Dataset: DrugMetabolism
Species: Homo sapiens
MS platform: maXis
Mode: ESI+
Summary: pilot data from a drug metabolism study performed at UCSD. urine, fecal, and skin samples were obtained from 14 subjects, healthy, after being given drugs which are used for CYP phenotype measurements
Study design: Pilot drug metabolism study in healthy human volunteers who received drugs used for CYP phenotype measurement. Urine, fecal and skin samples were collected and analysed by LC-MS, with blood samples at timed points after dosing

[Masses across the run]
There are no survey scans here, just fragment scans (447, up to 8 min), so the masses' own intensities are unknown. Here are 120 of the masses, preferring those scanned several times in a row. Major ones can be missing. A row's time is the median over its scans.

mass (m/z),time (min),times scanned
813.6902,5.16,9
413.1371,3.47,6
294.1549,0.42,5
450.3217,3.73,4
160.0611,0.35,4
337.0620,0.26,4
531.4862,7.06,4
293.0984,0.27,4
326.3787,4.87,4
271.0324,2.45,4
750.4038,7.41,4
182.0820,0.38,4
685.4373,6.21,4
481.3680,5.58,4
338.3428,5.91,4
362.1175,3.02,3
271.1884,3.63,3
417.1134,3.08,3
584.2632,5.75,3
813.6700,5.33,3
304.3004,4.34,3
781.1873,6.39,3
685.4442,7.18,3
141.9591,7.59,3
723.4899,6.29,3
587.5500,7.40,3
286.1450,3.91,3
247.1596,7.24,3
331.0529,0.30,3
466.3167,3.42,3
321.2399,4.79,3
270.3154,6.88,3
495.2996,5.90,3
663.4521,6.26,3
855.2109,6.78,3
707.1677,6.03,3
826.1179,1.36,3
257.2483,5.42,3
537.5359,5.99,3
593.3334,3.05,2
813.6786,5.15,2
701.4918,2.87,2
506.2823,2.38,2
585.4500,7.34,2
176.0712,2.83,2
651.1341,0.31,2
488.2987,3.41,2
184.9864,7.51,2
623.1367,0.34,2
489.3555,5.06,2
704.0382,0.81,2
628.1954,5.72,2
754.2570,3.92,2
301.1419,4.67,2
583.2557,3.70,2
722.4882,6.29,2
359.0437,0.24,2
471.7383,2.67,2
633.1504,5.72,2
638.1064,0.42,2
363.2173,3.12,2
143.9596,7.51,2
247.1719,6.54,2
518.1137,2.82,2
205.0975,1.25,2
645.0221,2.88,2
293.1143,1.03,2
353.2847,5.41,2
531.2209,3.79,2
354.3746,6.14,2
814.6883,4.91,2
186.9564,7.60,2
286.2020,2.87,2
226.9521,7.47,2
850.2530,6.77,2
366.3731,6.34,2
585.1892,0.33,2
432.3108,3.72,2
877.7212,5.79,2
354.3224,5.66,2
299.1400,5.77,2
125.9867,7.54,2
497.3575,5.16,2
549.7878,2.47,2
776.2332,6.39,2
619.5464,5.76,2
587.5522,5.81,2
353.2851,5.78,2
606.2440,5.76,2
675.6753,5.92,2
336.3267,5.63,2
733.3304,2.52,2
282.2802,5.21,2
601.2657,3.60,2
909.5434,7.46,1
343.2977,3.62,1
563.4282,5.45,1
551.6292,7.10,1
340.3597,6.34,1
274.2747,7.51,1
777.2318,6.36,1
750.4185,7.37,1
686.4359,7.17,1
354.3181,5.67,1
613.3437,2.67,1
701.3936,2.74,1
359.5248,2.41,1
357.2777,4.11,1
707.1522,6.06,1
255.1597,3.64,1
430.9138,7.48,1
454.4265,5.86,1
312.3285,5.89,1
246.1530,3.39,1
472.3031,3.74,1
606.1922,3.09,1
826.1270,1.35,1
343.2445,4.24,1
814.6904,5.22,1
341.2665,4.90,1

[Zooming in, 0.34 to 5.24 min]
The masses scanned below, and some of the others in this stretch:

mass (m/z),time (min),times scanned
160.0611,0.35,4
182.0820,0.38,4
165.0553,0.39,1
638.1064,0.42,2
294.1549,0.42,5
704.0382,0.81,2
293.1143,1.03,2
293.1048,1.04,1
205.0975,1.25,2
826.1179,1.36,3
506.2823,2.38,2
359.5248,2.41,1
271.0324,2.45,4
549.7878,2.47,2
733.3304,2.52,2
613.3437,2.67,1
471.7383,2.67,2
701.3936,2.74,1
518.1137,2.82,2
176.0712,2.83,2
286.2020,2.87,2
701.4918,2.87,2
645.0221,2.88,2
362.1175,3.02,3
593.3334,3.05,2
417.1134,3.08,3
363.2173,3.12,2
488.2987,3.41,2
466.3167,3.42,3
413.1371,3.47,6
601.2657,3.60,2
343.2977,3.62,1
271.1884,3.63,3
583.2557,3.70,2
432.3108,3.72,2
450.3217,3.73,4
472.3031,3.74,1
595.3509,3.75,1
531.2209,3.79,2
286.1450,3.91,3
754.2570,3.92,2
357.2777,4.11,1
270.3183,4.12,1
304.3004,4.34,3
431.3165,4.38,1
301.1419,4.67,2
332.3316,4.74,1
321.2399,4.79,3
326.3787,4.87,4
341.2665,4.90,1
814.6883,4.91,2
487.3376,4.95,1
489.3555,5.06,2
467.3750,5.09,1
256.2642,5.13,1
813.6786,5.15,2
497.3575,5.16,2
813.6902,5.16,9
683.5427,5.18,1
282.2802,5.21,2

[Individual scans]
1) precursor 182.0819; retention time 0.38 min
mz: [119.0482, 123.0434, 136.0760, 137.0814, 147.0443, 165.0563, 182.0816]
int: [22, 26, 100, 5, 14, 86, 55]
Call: Tyrosine, C9H11NO3, [M+H]+, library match (level 2). SMILES NC(Cc1ccc(O)cc1)C(=O)O.
Annotated peaks: 182.0816 = C9H12NO3+ precursor; 147.0443 = C9H7O2+ (loss of H2O + NH3); 136.0760 = C8H10NO+ (loss of CH2O2); 123.0434 = C7H7O2+ (loss of C2H5NO); 119.0482 = C8H7O+ (loss of CH5NO2)

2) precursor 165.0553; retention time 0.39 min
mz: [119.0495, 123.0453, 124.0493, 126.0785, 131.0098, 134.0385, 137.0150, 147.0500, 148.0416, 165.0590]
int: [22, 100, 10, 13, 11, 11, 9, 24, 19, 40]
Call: Elutes with scan 1, and the two masses fit one molecule, C9H11NO3, as [M+H]+ there and [M+H-NH3]+ here. So this ion is probably C9H9O3+.

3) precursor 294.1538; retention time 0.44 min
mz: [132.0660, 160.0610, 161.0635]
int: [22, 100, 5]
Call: Likely formula C12H23NO7 ([M+H]+, ion C12H24NO7+). (p = 0.77). Likely class: Carboxylic acids and derivatives.
Annotated peaks: 160.0610 = C6H10NO4+; 132.0660 = C5H10NO3+

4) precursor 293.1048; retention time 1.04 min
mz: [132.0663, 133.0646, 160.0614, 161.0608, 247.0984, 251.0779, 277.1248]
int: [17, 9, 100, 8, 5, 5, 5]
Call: Formula candidates: C15H18ClN2O2+ 0.82. If right, neutral C15H17ClN2O2, [M+H]+. Under C15H18ClN2O2+: fragments: 247.0984 C14H16ClN2+, 133.0646 C9H9O+.

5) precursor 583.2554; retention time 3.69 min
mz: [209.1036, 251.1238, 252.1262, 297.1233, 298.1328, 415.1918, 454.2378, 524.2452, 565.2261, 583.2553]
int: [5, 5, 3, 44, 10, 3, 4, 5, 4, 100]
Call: Best ion formula, uncertain: C33H35N4O6+. (p = 0.56).
Annotated peaks: 583.2553 = C33H35N4O6+ precursor; 454.2378 = C30H32NO3+; 298.1328 = C20H16N3+; 251.1238 = C9H19N2O6+

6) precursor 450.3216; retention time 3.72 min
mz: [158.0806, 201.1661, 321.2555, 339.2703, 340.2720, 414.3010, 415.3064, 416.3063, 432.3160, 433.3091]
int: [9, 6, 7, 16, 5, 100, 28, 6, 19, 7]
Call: [M+H]+, C26H43NO5, CC(CCC(=O)NCC(=O)O)C1CCC2C3C(O)CC4CC(O)CCC4(C)C3CCC12C, Glycoursodeoxycholic acid [level 2] Alternative with the same formula: Glycohyodeoxycholic acid (CC(CCC(=O)NCC(=O)O)C1CCC2C3CC(O)C4CC(O)CCC4(C)C3CCC12C).
Annotated peaks: 414.3010 = C26H40NO3+ (loss of 2 H2O); 339.2703 = C24H35O+; 321.2555 = C24H33+; 158.0806 = C7H12NO3+

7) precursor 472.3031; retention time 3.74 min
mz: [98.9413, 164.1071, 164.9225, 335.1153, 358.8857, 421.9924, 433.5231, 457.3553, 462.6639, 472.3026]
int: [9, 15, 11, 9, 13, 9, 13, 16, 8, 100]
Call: Elutes with scan 6, and together they fit one molecule, C26H43NO5, as [M+H]+ there and [M+Na]+ here. The ion is then C26H43NNaO5+.

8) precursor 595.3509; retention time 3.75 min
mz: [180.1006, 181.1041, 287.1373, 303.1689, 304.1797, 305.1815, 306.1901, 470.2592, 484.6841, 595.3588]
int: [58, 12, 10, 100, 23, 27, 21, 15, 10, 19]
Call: Best ion formula, uncertain: C33H47N4O6+. A better scan would help confirm this. (p = 0.73).
Annotated peaks: 470.2592 = C26H36N3O5+; 306.1901 = C14H28NO6+; 304.1797 = C20H22N3+; 303.1689 = C17H23N2O3+; 287.1373 = C16H19N2O3+; 180.1006 = C10H14NO2+

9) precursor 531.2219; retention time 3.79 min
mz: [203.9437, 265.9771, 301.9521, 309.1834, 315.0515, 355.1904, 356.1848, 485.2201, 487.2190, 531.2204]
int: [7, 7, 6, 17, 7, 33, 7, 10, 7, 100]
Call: Best ion formula, uncertain: C26H36NaO10+. A better scan would help confirm this.

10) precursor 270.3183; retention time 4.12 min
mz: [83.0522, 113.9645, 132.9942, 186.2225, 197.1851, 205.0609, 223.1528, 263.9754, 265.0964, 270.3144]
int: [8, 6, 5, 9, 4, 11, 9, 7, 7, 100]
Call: Ion formula C18H40N+; adduct and structure open. A better scan would help confirm this.

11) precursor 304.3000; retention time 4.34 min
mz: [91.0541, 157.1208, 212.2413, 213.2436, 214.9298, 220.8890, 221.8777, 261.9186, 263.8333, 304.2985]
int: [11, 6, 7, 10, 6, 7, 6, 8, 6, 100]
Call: Ion formula C21H38N+; adduct and structure open.

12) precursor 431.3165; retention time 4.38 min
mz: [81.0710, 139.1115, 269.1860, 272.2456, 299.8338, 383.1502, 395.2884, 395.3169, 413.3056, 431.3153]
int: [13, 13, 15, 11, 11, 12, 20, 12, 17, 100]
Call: Best ion formula, uncertain: C27H43O4+.

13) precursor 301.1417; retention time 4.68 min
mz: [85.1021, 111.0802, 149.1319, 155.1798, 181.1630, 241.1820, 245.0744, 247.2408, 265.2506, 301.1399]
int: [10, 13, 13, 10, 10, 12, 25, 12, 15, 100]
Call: Best ion formula, uncertain: C16H22NaO4+. A better scan would help confirm this.

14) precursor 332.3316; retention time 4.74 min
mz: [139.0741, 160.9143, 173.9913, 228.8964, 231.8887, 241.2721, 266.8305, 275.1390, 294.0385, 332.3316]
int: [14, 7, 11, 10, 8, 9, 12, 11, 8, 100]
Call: Best ion formula, uncertain: C23H42N+. A better scan would help confirm this.

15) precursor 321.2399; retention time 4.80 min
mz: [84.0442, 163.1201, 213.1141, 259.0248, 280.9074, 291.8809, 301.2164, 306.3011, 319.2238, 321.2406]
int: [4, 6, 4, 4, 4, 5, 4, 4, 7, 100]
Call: Best ion formula, uncertain: C20H33O3+. A better scan would help confirm this.

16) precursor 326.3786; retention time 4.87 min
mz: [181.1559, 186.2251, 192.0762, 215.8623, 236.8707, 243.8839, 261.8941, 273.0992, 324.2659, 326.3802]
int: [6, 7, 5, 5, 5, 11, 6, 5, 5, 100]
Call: Best ion formula, uncertain: C22H48N+. A better scan would help confirm this.

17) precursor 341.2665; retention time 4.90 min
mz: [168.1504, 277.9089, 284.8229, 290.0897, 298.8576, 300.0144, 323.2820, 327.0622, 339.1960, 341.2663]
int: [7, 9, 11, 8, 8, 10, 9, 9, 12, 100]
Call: Ion formula C18H38NaO4+; adduct and structure open. This ion alone may not settle the call.

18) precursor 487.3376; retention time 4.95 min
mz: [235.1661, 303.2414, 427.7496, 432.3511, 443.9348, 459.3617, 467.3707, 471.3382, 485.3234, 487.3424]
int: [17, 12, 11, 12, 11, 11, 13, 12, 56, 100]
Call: Ion formula C28H48NaO5+; adduct and structure open. This ion alone may not settle the call.

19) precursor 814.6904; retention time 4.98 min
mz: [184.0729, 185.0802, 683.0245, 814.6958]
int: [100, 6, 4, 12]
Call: A weak lead: SM 42:2;O2, C47H93N2O6P, [M+H]+. The selected precursor is its M+1 isotope peak. (p = 0.67)

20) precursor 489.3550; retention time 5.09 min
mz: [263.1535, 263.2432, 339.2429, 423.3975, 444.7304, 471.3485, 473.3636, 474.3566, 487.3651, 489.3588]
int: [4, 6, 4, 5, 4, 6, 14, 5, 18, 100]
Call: Best ion formula, uncertain: C30H49O5+. A better scan would help confirm this.

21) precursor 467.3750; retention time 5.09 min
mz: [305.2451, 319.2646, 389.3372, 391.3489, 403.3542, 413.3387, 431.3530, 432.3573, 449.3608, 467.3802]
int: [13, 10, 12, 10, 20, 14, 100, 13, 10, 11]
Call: Best ion formula, uncertain: C28H51O5+. (p = 0.55).
Annotated peaks: 449.3608 = C28H49O4+ (loss of H2O); 431.3530 = C28H47O3+ (loss of 2 H2O); 413.3387 = C28H45O2+ (loss of 3 H2O); 403.3542 = C27H47O2+ (loss of CH2O2 + H2O); 389.3372 = C26H45O2+ (loss of C2H6O3); 319.2646 = C21H35O2+; 305.2451 = C20H33O2+
Candidates for C28H50O5 [M+H]+, with the chance of each: CC(C)C(C)CCC(C)C1CC(O)C2C3C(O)C(O)C4(O)CC(O)CCC4(C)C3CCC12C: 10%; CC(CCC(C)C(C)(C)O)C1CCC2C3CC(O)C4(O)CC(O)CC(O)C4(C)C3CCC12C: 4%; other: 86%

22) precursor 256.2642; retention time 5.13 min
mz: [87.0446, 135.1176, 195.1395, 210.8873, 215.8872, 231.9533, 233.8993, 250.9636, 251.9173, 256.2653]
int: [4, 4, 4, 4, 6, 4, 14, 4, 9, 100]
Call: Best ion formula, uncertain: C16H34NO+. A better scan would help confirm this.

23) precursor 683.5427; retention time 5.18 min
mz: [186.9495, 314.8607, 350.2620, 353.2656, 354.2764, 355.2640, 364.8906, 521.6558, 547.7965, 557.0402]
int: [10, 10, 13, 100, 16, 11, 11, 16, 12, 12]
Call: Ion formula C38H76NaO8+; adduct and structure open. A better scan would help confirm this. (p = 0.95).
Annotated peaks: 355.2640 = C24H35O2+

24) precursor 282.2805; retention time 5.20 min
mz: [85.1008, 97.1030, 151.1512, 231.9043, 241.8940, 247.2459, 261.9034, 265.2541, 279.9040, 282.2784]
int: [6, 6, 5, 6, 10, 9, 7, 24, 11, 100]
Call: Best ion formula, uncertain: C18H36NO+.

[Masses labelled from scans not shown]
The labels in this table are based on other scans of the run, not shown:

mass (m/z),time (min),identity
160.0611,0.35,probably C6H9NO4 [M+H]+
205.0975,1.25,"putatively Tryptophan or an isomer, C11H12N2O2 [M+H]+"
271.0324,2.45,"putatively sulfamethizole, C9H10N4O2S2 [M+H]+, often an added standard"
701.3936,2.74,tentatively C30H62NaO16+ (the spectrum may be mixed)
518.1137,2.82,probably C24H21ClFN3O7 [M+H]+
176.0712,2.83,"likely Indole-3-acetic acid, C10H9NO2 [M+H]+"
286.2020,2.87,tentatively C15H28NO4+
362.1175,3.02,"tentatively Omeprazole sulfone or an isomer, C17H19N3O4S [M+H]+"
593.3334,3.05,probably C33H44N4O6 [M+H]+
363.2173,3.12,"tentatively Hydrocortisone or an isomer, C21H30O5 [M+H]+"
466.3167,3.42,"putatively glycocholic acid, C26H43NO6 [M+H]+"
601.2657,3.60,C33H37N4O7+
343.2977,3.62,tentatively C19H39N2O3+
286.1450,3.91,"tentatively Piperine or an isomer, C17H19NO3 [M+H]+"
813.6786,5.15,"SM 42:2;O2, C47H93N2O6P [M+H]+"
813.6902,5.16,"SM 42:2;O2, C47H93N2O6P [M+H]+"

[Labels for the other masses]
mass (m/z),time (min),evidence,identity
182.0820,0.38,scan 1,"putatively Tyrosine, C9H11NO3 [M+H]+"
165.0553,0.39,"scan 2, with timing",probably [M+H-NH3]+ of the molecule that gives 182.0820 (putatively Tyrosine)
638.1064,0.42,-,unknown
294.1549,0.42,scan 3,probably C12H23NO7 [M+H]+
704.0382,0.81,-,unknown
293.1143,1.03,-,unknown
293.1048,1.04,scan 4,unknown
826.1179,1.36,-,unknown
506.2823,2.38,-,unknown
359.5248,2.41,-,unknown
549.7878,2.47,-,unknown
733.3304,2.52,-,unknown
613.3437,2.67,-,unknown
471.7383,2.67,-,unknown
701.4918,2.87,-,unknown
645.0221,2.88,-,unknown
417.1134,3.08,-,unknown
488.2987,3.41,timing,probably [M+Na]+ of the molecule that gives 466.3167 (putatively glycocholic acid)
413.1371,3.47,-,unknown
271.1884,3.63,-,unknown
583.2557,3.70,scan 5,tentatively C33H35N4O6+
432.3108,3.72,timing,probably [M+H-H2O]+ of the molecule that gives 450.3217 (putatively Glycoursodeoxycholic acid or an isomer)
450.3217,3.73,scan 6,"putatively Glycoursodeoxycholic acid or an isomer, C26H43NO5 [M+H]+"
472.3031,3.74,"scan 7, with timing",probably [M+Na]+ of the molecule that gives 450.3217 (putatively Glycoursodeoxycholic acid or an isomer)
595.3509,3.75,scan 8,tentatively C33H47N4O6+
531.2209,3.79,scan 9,tentatively C26H36NaO10+
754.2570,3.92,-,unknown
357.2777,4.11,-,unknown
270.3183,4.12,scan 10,probably C18H40N+
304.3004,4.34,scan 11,probably C21H38N+
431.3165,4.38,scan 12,tentatively C27H43O4+
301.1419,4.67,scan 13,tentatively C16H22NaO4+
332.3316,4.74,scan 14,tentatively C23H42N+
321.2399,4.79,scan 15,tentatively C20H33O3+
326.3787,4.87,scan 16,tentatively C22H48N+
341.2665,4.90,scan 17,probably C18H38NaO4+
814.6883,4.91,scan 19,perhaps an isotope peak of C47H94N2O6P+
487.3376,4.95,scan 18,probably C28H48NaO5+
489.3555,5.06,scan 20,tentatively C30H49O5+
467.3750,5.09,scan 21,tentatively C28H51O5+
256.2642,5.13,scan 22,tentatively C16H34NO+
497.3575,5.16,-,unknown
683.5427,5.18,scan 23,probably C38H76NaO8+
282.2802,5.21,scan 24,tentatively C18H36NO+

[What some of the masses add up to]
- At 0.38 min, 2 masses probably come from one molecule, putatively Tyrosine (C9H11NO3): 182.0820 [M+H]+ and 165.0553 [M+H-NH3]+.
- At 3.42 min, 2 masses probably come from one molecule, putatively glycocholic acid (C26H43NO6): 466.3167 [M+H]+ and 488.2987 [M+Na]+.
- At 3.73 min, 3 masses probably come from one molecule, putatively Glycoursodeoxycholic acid or an isomer (C26H43NO5): 450.3217 [M+H]+, 472.3031 [M+Na]+ and 432.3108 [M+H-H2O]+.